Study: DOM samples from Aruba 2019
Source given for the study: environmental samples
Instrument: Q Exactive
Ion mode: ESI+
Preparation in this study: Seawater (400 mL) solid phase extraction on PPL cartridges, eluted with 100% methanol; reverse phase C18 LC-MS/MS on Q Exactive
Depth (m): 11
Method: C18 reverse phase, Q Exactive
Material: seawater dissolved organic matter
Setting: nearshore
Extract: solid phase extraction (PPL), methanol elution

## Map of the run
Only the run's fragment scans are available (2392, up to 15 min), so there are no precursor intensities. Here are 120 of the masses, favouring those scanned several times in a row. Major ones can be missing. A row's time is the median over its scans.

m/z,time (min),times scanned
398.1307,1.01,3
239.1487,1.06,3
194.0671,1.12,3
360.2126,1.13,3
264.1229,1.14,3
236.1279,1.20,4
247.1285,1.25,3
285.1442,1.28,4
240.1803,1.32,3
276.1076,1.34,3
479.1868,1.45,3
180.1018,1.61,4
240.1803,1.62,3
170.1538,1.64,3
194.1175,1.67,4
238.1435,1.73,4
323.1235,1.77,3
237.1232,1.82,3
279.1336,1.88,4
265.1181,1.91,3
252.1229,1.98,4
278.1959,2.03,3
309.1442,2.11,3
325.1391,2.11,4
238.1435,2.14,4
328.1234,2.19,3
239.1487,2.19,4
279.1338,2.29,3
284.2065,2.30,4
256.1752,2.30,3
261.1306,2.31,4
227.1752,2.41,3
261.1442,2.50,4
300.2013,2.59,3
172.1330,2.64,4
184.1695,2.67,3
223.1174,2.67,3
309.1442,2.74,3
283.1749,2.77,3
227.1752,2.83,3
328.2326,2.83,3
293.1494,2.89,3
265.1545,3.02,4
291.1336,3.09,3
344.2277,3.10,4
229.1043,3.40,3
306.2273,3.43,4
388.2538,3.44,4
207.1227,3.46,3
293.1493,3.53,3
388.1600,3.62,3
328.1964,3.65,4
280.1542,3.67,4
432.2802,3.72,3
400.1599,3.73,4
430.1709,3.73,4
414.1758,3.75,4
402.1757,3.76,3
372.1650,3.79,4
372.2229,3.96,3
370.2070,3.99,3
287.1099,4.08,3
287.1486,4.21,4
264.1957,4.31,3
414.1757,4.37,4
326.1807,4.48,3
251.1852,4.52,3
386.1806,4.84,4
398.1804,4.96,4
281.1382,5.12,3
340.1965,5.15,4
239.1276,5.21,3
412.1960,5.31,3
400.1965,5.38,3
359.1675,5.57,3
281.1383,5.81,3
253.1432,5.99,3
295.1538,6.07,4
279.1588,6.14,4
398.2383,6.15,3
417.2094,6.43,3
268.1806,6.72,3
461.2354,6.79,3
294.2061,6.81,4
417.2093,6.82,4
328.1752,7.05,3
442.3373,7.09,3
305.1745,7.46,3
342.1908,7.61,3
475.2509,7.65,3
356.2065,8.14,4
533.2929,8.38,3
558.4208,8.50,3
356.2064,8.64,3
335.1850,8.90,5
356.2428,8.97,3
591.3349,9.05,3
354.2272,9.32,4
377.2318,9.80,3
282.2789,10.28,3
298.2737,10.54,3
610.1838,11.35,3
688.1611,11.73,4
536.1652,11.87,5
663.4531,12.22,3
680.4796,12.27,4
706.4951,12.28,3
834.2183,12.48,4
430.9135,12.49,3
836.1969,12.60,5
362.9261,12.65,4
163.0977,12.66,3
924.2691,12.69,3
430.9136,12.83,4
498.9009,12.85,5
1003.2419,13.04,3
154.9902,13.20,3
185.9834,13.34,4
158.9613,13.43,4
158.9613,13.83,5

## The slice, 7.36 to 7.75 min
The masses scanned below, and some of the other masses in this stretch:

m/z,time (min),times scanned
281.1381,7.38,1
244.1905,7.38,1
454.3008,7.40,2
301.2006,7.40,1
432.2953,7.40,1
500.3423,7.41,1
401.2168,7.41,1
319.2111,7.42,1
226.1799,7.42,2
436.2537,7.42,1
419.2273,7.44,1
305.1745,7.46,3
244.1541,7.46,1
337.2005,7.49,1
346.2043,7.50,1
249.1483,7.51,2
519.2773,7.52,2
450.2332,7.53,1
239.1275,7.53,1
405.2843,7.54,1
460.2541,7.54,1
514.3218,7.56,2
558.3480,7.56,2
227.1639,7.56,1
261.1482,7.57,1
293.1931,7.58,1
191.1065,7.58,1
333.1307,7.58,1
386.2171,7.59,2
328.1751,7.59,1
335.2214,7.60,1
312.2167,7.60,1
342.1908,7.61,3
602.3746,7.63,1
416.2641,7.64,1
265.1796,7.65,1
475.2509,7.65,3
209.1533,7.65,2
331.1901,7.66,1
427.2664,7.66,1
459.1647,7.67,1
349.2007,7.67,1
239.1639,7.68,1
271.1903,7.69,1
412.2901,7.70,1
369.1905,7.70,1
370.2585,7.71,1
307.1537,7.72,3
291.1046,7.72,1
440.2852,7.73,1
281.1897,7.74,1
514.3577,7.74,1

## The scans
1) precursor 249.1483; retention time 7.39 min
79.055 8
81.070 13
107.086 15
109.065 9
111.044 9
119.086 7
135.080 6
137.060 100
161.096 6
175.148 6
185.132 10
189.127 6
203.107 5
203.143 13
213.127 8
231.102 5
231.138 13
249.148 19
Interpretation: Ion C15H21O3+, likely [M+H]+ of C15H20O3; structure open. Confidence 0.80.
Fragment ions:
- 249.148: C15H21O3+ precursor
- 231.138: C15H19O2+ loss of H2O
- 213.127: C15H17O+ loss of 2 H2O
- 203.143: C14H19O+ loss of CH2O2
- 203.107: C13H15O2+ loss of C2H6O
- 189.127: C13H17O+ loss of C2H4O2
- 185.132: C14H17+ loss of CH2O2 + H2O
- 175.148: C13H19+ loss of C2H2O3
- 161.096: C11H13O+ loss of C4H8O2
- 137.060: C8H9O2+ loss of C7H12O
- 135.080: C9H11O+ loss of C6H10O2
- 119.086: C9H11+ loss of C6H10O3
- 111.044: C6H7O2+ loss of C9H14O
- 109.065: C7H9O+ loss of C8H12O2
- 107.086: C8H11+ loss of C7H10O3
- 81.070: C6H9+ loss of C9H12O3
- 79.055: C6H7+ loss of C9H14O3

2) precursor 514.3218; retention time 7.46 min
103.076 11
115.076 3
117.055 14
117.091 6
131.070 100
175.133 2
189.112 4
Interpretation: Ion C23H48NO11+, likely [M+NH4]+ of C23H44O11; structure open. Confidence 0.87.
Fragment ions:
- 131.070: C6H11O3+
- 117.091: C6H13O2+
- 117.055: C5H9O3+
- 103.076: C5H11O2+

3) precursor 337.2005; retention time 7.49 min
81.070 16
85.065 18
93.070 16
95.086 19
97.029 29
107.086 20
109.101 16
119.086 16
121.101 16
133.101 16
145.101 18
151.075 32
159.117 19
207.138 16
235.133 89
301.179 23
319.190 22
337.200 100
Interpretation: The ion is C19H29O5+. Confidence 1.00.
Fragment ions:
- 337.200: C19H29O5+ precursor
- 235.133: C14H19O3+ loss of C5H10O2
- 207.138: C13H19O2+ loss of C6H10O3
- 159.117: C12H15+ loss of C7H14O5
- 151.075: C9H11O2+ loss of C10H18O3
- 145.101: C11H13+ loss of C8H16O5
- 133.101: C10H13+
- 121.101: C9H13+
- 119.086: C9H11+
- 109.101: C8H13+
- 107.086: C8H11+
- 97.029: C5H5O2+
- 95.086: C7H11+
- 93.070: C7H9+
- 85.065: C5H9O+
- 81.070: C6H9+

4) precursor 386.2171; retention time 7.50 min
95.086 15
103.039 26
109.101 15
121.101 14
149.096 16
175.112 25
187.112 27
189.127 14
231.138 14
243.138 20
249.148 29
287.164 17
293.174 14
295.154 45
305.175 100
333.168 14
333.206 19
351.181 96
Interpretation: Ion C19H32NO7+, likely [M+NH4]+ of C19H28O7; structure open. Confidence 0.83.
Fragment ions:
- 351.181: C19H27O6+ loss of H2O + NH3
- 305.175: C18H25O4+
- 295.154: C16H23O5+ loss of C3H9NO2
- 293.174: C17H25O4+ loss of C2H7NO3
- 287.164: C18H23O3+
- 249.148: C15H21O3+ loss of C4H11NO4
- 243.138: C16H19O2+
- 189.127: C13H17O+ loss of C6H15NO6
- 187.112: C13H15O+
- 175.112: C12H15O+
- 149.096: C10H13O+
- 121.101: C9H13+
- 109.101: C8H13+
- 103.039: C4H7O3+
- 95.086: C7H11+

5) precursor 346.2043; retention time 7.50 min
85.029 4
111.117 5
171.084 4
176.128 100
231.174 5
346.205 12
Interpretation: Best formula C17H31NO4S as [M+H]+; not identified further.
Fragment ions:
- 346.205: C17H32NO4S+ precursor
- 231.174: C16H23O+
- 176.128: C8H18NO3+ loss of C9H14OS
- 111.117: C8H15+
- 85.029: C4H5O2+

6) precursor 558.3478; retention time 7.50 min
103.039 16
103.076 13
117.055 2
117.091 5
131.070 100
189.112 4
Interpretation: Ion C25H52NO12+, likely [M+NH4]+ of C25H48O12; structure open. Confidence 0.95.
Fragment ions:
- 131.070: C6H11O3+
- 117.091: C6H13O2+
- 103.076: C5H11O2+
- 103.039: C4H7O3+

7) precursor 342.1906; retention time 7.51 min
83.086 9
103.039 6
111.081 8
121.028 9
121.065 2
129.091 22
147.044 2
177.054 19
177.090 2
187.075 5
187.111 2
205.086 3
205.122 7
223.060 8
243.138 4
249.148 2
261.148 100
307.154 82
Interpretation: Ion C17H28NO6+, likely [M+NH4]+ of C17H24O6; structure open. Confidence 0.99.
Fragment ions:
- 307.154: C17H23O5+ loss of H2O + NH3
- 261.148: C16H21O3+
- 205.122: C13H17O2+ loss of C4H11NO4
- 187.075: C12H11O2+
- 177.054: C10H9O3+
- 129.091: C7H13O2+
- 121.028: C7H5O2+
- 111.081: C7H11O+
- 103.039: C4H7O3+
- 83.086: C6H11+

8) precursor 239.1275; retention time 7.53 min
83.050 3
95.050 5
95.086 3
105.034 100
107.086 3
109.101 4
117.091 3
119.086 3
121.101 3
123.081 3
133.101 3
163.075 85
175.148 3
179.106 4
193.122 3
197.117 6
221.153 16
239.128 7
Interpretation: Ion C13H19O4+, likely [M+H]+ of C13H18O4; structure open. Confidence 0.95. Likely class: Benzene and substituted derivatives.
Fragment ions:
- 239.128: C13H19O4+ precursor
- 197.117: C11H17O3+ loss of C2H2O
- 179.106: C11H15O2+ loss of C2H4O2
- 163.075: C10H11O2+ loss of C3H8O2
- 109.101: C8H13+ loss of C5H6O4
- 105.034: C7H5O+ loss of C6H14O3
- 95.050: C6H7O+ loss of C7H12O3

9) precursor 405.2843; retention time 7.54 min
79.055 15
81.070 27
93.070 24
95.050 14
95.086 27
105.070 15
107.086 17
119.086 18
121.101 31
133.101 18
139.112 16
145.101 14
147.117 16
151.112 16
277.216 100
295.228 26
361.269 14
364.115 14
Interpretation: A weak lead: MG 18:1;O3, C21H40O7, [M+H]+. Confidence 0.51.
Fragment ions:
- 277.216: C18H29O2+
- 151.112: C10H15O+
- 147.117: C11H15+
- 145.101: C11H13+
- 139.112: C9H15O+
- 133.101: C10H13+
- 121.101: C9H13+
- 119.086: C9H11+
- 107.086: C8H11+
- 105.070: C8H9+
- 95.086: C7H11+
- 95.050: C6H7O+
- 93.070: C7H9+
- 81.070: C6H9+
- 79.055: C6H7+

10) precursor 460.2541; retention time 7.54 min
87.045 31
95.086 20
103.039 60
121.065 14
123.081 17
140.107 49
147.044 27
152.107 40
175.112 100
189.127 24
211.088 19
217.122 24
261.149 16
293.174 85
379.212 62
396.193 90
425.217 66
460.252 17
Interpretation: Fragments with one fitting formula: 152.107 C9H14NO+, 140.107 C8H14NO+, 123.081 C8H11O+, 121.065 C8H9O+, 103.039 C4H7O3+, 95.086 C7H11+, 87.045 C4H7O2+.

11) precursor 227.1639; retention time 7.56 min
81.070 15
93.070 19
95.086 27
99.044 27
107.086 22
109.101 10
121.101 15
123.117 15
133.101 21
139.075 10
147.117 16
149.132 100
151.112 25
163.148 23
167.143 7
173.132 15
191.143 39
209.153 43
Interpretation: Ion C13H23O3+, likely [M+H]+ of C13H22O3; structure open. Confidence 0.86.
Structure candidates for C13H22O3 [M+H]+, most likely first:
- tridecane-2,7,12-trione, CC(=O)CCCCC(=O)CCCCC(C)=O: 0.21
- none of these: 0.79
Fragment ions:
- 209.153: C13H21O2+ loss of H2O
- 191.143: C13H19O+ loss of 2 H2O
- 173.132: C13H17+ loss of 3 H2O
- 167.143: C11H19O+ loss of C2H4O2
- 163.148: C12H19+ loss of CH2O2 + H2O
- 151.112: C10H15O+ loss of C3H8O2
- 149.132: C11H17+ loss of C2H6O3
- 147.117: C11H15+
- 139.075: C8H11O2+ loss of C5H12O
- 133.101: C10H13+
- 123.117: C9H15+ loss of C4H8O3
- 121.101: C9H13+ loss of C4H10O3
- 109.101: C8H13+ loss of C5H10O3
- 107.086: C8H11+ loss of C5H12O3
- 99.044: C5H7O2+ loss of C8H16O
- 95.086: C7H11+ loss of C6H12O3
- 93.070: C7H9+ loss of C6H14O3
- 81.070: C6H9+ loss of C7H14O3

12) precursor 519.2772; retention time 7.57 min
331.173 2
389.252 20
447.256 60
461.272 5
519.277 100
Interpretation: Elutes with scan 2, and the two masses fit one molecule, C23H44O11, as [M+NH4]+ there and [M+Na]+ here. So this ion is probably C23H44NaO11+.
Fragment ions:
- 519.277: C23H44NaO11+ precursor
- 461.272: C21H42NaO9+ loss of C2H2O2
- 447.256: C20H40NaO9+ loss of C3H4O2
- 389.252: C18H38NaO7+ loss of C5H6O4

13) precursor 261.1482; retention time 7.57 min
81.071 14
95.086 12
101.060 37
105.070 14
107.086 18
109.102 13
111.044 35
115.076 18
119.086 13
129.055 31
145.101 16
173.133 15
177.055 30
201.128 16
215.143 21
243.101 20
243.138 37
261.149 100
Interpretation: The ion is C16H21O3+. Confidence 0.99.
Fragment ions:
- 261.149: C16H21O3+ precursor
- 243.138: C16H19O2+ loss of H2O
- 215.143: C15H19O+ loss of CH2O2
- 201.128: C14H17O+ loss of C2H4O2
- 177.055: C10H9O3+ loss of C6H12
- 173.133: C13H17+ loss of C3H4O3
- 145.101: C11H13+ loss of C5H8O3
- 129.055: C6H9O3+ loss of C10H12
- 119.086: C9H11+ loss of C7H10O3
- 115.076: C6H11O2+ loss of C10H10O
- 111.044: C6H7O2+ loss of C10H14O
- 109.102: C8H13+ loss of C8H8O3
- 107.086: C8H11+ loss of C8H10O3
- 105.070: C8H9+ loss of C8H12O3
- 101.060: C5H9O2+ loss of C11H12O
- 95.086: C7H11+ loss of C9H10O3
- 81.071: C6H9+ loss of C10H12O3

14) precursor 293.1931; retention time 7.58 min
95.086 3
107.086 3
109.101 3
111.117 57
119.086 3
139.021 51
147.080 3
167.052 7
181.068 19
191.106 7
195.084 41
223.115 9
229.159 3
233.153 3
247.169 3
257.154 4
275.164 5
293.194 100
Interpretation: The ion is C18H29OS+. A better scan would help confirm this. Confidence 0.96.
Fragment ions:
- 293.194: C18H29OS+ precursor
- 229.159: C16H21O+
- 223.115: C13H19OS+ loss of C5H10
- 195.084: C11H15OS+ loss of C7H14
- 181.068: C10H13OS+ loss of C8H16
- 167.052: C9H11OS+ loss of C9H18
- 147.080: C10H11O+ loss of C8H18S
- 139.021: C7H7OS+ loss of C11H22
- 119.086: C9H11+ loss of C9H18OS
- 111.117: C8H15+ loss of C10H14OS
- 109.101: C8H13+ loss of C10H16OS
- 107.086: C8H11+ loss of C10H18OS
- 95.086: C7H11+ loss of C11H18OS

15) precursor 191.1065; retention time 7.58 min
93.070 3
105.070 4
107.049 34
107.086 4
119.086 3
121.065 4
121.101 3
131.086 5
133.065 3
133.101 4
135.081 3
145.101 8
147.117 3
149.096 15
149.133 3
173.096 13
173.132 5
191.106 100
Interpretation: The ion is C12H15O2+. Confidence 1.00.
Fragment ions:
- 191.106: C12H15O2+ precursor
- 173.096: C12H13O+ loss of H2O
- 149.096: C10H13O+ loss of C2H2O
- 147.117: C11H15+ loss of CO2
- 145.101: C11H13+ loss of CH2O2
- 135.081: C9H11O+ loss of C3H4O
- 133.101: C10H13+ loss of C2H2O2
- 133.065: C9H9O+ loss of C3H6O
- 131.086: C10H11+ loss of C2H4O2
- 121.101: C9H13+ loss of C3H2O2
- 121.065: C8H9O+ loss of C4H6O
- 119.086: C9H11+ loss of C3H4O2
- 107.086: C8H11+ loss of C4H4O2
- 107.049: C7H7O+ loss of C5H8O
- 105.070: C8H9+ loss of C4H6O2
- 93.070: C7H9+ loss of C5H6O2

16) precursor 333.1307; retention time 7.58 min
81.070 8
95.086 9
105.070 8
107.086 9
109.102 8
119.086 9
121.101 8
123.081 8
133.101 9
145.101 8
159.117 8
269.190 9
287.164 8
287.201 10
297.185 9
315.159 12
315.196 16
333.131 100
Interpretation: Best ion formula, uncertain: C16H22NaO6+. This ion alone may not settle the call. Confidence 0.72.
Fragment ions:
- 333.131: C16H22NaO6+ precursor
- 159.117: C12H15+ loss of C4H7NaO6
- 145.101: C11H13+ loss of C5H9NaO6
- 133.101: C10H13+
- 123.081: C8H11O+
- 121.101: C9H13+
- 119.086: C9H11+
- 109.102: C8H13+
- 107.086: C8H11+
- 105.070: C8H9+
- 95.086: C7H11+
- 81.070: C6H9+

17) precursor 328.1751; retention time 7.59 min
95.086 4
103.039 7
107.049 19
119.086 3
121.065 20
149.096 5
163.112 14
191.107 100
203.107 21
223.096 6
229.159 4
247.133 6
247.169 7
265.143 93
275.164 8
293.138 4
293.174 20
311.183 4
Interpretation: Ion C16H26NO6+, likely [M+NH4]+ of C16H22O6; structure open. Confidence 0.74.
Fragment ions:
- 265.143: C15H21O4+ loss of CH5NO2
- 247.133: C15H19O3+
- 223.096: C12H15O4+ loss of C4H11NO2
- 203.107: C13H15O2+
- 191.107: C12H15O2+ loss of C4H11NO4
- 163.112: C11H15O+ loss of C5H11NO5
- 149.096: C10H13O+ loss of C6H13NO5
- 121.065: C8H9O+
- 107.049: C7H7O+
- 103.039: C4H7O3+
- 95.086: C7H11+

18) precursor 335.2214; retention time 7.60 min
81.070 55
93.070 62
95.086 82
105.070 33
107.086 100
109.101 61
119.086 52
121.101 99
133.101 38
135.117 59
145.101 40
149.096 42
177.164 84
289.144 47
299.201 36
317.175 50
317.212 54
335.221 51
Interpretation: The ion is C20H31O4+. Confidence 1.00.
Fragment ions:
- 335.221: C20H31O4+ precursor
- 317.212: C20H29O3+ loss of H2O
- 299.201: C20H27O2+ loss of 2 H2O
- 177.164: C13H21+ loss of C7H10O4
- 149.096: C10H13O+ loss of C10H18O3
- 145.101: C11H13+ loss of C9H18O4
- 135.117: C10H15+
- 133.101: C10H13+
- 121.101: C9H13+
- 119.086: C9H11+
- 109.101: C8H13+
- 107.086: C8H11+
- 105.070: C8H9+
- 95.086: C7H11+
- 93.070: C7H9+
- 81.070: C6H9+

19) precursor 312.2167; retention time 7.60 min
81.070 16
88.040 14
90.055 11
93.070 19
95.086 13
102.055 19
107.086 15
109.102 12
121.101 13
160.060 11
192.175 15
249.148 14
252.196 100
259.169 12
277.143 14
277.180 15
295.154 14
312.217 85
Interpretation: The ion is C17H30NO4+. Confidence 0.97.
Fragment ions:
- 312.217: C17H30NO4+ precursor
- 277.180: C17H25O3+ loss of H2O + NH3
- 259.169: C17H23O2+ loss of 2 H2O + NH3
- 252.196: C15H26NO2+ loss of C2H4O2
- 249.148: C15H21O3+
- 192.175: C13H22N+ loss of C4H8O4
- 160.060: C6H10NO4+ loss of C11H20
- 121.101: C9H13+ loss of C8H17NO4
- 109.102: C8H13+
- 107.086: C8H11+
- 102.055: C4H8NO2+
- 95.086: C7H11+
- 93.070: C7H9+
- 90.055: C3H8NO2+
- 88.040: C3H6NO2+
- 81.070: C6H9+

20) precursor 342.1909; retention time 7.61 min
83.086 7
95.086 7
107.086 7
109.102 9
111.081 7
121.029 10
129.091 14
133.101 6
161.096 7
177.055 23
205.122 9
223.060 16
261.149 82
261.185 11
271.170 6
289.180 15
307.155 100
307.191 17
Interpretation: Ion C17H28NO6+, likely [M+NH4]+ of C17H24O6; structure open. Confidence 0.94.
Fragment ions:
- 307.155: C17H23O5+ loss of H2O + NH3
- 261.149: C16H21O3+
- 205.122: C13H17O2+ loss of C4H11NO4
- 177.055: C10H9O3+
- 161.096: C11H13O+ loss of C6H15NO5
- 133.101: C10H13+
- 129.091: C7H13O2+
- 121.029: C7H5O2+
- 111.081: C7H11O+
- 109.102: C8H13+
- 107.086: C8H11+
- 95.086: C7H11+
- 83.086: C6H11+

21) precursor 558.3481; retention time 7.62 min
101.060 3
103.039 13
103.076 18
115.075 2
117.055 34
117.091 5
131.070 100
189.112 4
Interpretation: Ion C25H52NO12+, likely [M+NH4]+ of C25H48O12; structure open. Confidence 0.98.
Fragment ions:
- 189.112: C9H17O4+
- 131.070: C6H11O3+
- 117.091: C6H13O2+
- 117.055: C5H9O3+
- 103.076: C5H11O2+
- 103.039: C4H7O3+

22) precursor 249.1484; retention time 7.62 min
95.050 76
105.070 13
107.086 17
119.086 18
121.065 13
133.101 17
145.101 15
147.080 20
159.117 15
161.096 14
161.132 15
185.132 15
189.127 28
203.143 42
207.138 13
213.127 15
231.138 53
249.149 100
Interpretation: Ion C15H21O3+, likely [M+H]+ of C15H20O3; structure open. Confidence 0.80.
Fragment ions:
- 249.149: C15H21O3+ precursor
- 231.138: C15H19O2+ loss of H2O
- 213.127: C15H17O+ loss of 2 H2O
- 207.138: C13H19O2+ loss of C2H2O
- 203.143: C14H19O+ loss of CH2O2
- 189.127: C13H17O+ loss of C2H4O2
- 185.132: C14H17+ loss of CH2O2 + H2O
- 161.132: C12H17+ loss of C3H4O3
- 161.096: C11H13O+ loss of C4H8O2
- 159.117: C12H15+ loss of C3H6O3
- 147.080: C10H11O+ loss of C5H10O2
- 145.101: C11H13+ loss of C4H8O3
- 133.101: C10H13+ loss of C5H8O3
- 121.065: C8H9O+ loss of C7H12O2
- 119.086: C9H11+ loss of C6H10O3
- 107.086: C8H11+ loss of C7H10O3
- 105.070: C8H9+ loss of C7H12O3
- 95.050: C6H7O+ loss of C9H14O2

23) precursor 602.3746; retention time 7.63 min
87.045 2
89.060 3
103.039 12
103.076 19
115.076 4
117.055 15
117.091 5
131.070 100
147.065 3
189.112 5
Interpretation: Ion C27H56NO13+, likely [M+NH4]+ of C27H52O13; structure open. Confidence 0.96.
Structure candidates for C27H52O13 [M+NH4]+, most likely first:
- CCOC(=O)CCOCCOCCOCCOCCOCCOCCOCCOCCOCC(=O)OC(C)(C)C: 0.15
- CC(C)(C)OC(=O)CCOCCOCCOCCOCCOCCOCCOCCOCCOCCOCC=O: 0.08
- C=COCCOCCOCCOCCOCCOCCOCCOCCOCCOCCOCCC(=O)OCC: 0.03
- none of these: 0.74
Fragment ions:
- 189.112: C9H17O4+
- 131.070: C6H11O3+
- 117.091: C6H13O2+
- 117.055: C5H9O3+
- 103.076: C5H11O2+
- 103.039: C4H7O3+

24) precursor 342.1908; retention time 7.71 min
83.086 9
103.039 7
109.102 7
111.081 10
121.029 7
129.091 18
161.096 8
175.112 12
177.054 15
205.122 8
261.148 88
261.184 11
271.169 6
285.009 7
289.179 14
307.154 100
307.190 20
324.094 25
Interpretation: Ion C17H28NO6+, likely [M+NH4]+ of C17H24O6; structure open. Confidence 0.92.
Fragment ions:
- 307.154: C17H23O5+ loss of H2O + NH3
- 261.148: C16H21O3+
- 205.122: C13H17O2+ loss of C4H11NO4
- 177.054: C10H9O3+
- 175.112: C12H15O+ loss of C5H13NO5
- 161.096: C11H13O+ loss of C6H15NO5
- 129.091: C7H13O2+
- 121.029: C7H5O2+
- 111.081: C7H11O+
- 109.102: C8H13+
- 103.039: C4H7O3+
- 83.086: C6H11+

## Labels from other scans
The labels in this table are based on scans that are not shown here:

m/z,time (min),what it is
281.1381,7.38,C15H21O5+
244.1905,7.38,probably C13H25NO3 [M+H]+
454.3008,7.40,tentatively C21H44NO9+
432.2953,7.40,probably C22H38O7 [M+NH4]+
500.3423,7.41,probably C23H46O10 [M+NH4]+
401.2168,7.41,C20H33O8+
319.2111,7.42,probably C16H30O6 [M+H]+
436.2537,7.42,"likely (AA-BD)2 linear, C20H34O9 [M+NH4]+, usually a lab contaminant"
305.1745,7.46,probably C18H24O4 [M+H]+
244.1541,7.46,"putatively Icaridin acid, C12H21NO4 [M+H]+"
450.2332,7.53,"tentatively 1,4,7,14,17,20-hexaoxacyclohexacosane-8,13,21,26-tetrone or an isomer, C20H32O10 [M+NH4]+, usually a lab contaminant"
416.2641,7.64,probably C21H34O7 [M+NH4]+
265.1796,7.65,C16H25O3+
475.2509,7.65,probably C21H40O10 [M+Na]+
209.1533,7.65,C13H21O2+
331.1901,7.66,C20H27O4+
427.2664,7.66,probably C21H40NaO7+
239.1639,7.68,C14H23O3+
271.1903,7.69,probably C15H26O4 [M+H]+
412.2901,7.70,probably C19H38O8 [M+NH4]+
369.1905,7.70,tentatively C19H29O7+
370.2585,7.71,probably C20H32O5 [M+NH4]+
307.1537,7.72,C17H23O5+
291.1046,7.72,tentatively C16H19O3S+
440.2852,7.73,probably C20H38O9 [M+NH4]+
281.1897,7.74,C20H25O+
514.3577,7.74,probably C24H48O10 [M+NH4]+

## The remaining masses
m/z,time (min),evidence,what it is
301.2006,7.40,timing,probably [M+H-H2O]+ of the molecule that gives 319.2111 (C16H30O6)
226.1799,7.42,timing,probably [M+H-H2O]+ of the molecule that gives 244.1905 (C13H25NO3)
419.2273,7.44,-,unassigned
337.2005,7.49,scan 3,C19H29O5+
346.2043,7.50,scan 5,probably C17H31NO4S [M+H]+
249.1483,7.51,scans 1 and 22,probably C15H20O3 [M+H]+
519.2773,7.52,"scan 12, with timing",probably [M+Na]+ of the molecule that gives 514.3218 (C23H44O11)
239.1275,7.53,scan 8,probably C13H18O4 [M+H]+
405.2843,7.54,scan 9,"tentatively MG 18:1;O3, C21H40O7 [M+H]+"
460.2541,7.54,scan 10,unassigned
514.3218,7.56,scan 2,probably C23H44O11 [M+NH4]+
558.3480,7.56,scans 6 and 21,probably C25H48O12 [M+NH4]+
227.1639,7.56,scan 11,probably C13H22O3 [M+H]+
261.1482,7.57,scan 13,C16H21O3+
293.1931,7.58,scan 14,probably C18H29OS+
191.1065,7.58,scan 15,C12H15O2+
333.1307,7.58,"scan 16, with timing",probably [M+Na]+ of the molecule that gives 328.1751 (C16H22O6)
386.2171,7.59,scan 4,"probably C19H28O7 [M+NH4]+, in a PEG-type series, so probably a contaminant"
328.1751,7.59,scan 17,probably C16H22O6 [M+NH4]+
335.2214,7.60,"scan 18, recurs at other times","C20H31O4+ (perhaps background, or a peak's tail)"
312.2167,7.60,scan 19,C17H30NO4+
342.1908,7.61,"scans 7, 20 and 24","probably C17H24O6 [M+NH4]+, in a PEG-type series, so probably a contaminant"
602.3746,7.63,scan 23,probably C27H52O13 [M+NH4]+
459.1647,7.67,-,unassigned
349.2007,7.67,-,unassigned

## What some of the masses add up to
- At 7.38 min, 2 masses probably come from one molecule, C13H25NO3: 244.1905 [M+H]+ and 226.1799 [M+H-H2O]+.
- At 7.42 min, 2 masses probably come from one molecule, C16H30O6: 319.2111 [M+H]+ and 301.2006 [M+H-H2O]+.
- At 7.56 min, 2 masses probably come from one molecule, C23H44O11: 514.3218 [M+NH4]+ and 519.2773 [M+Na]+.
- At 7.59 min, 2 masses probably come from one molecule, C16H22O6: 328.1751 [M+NH4]+ and 333.1307 [M+Na]+.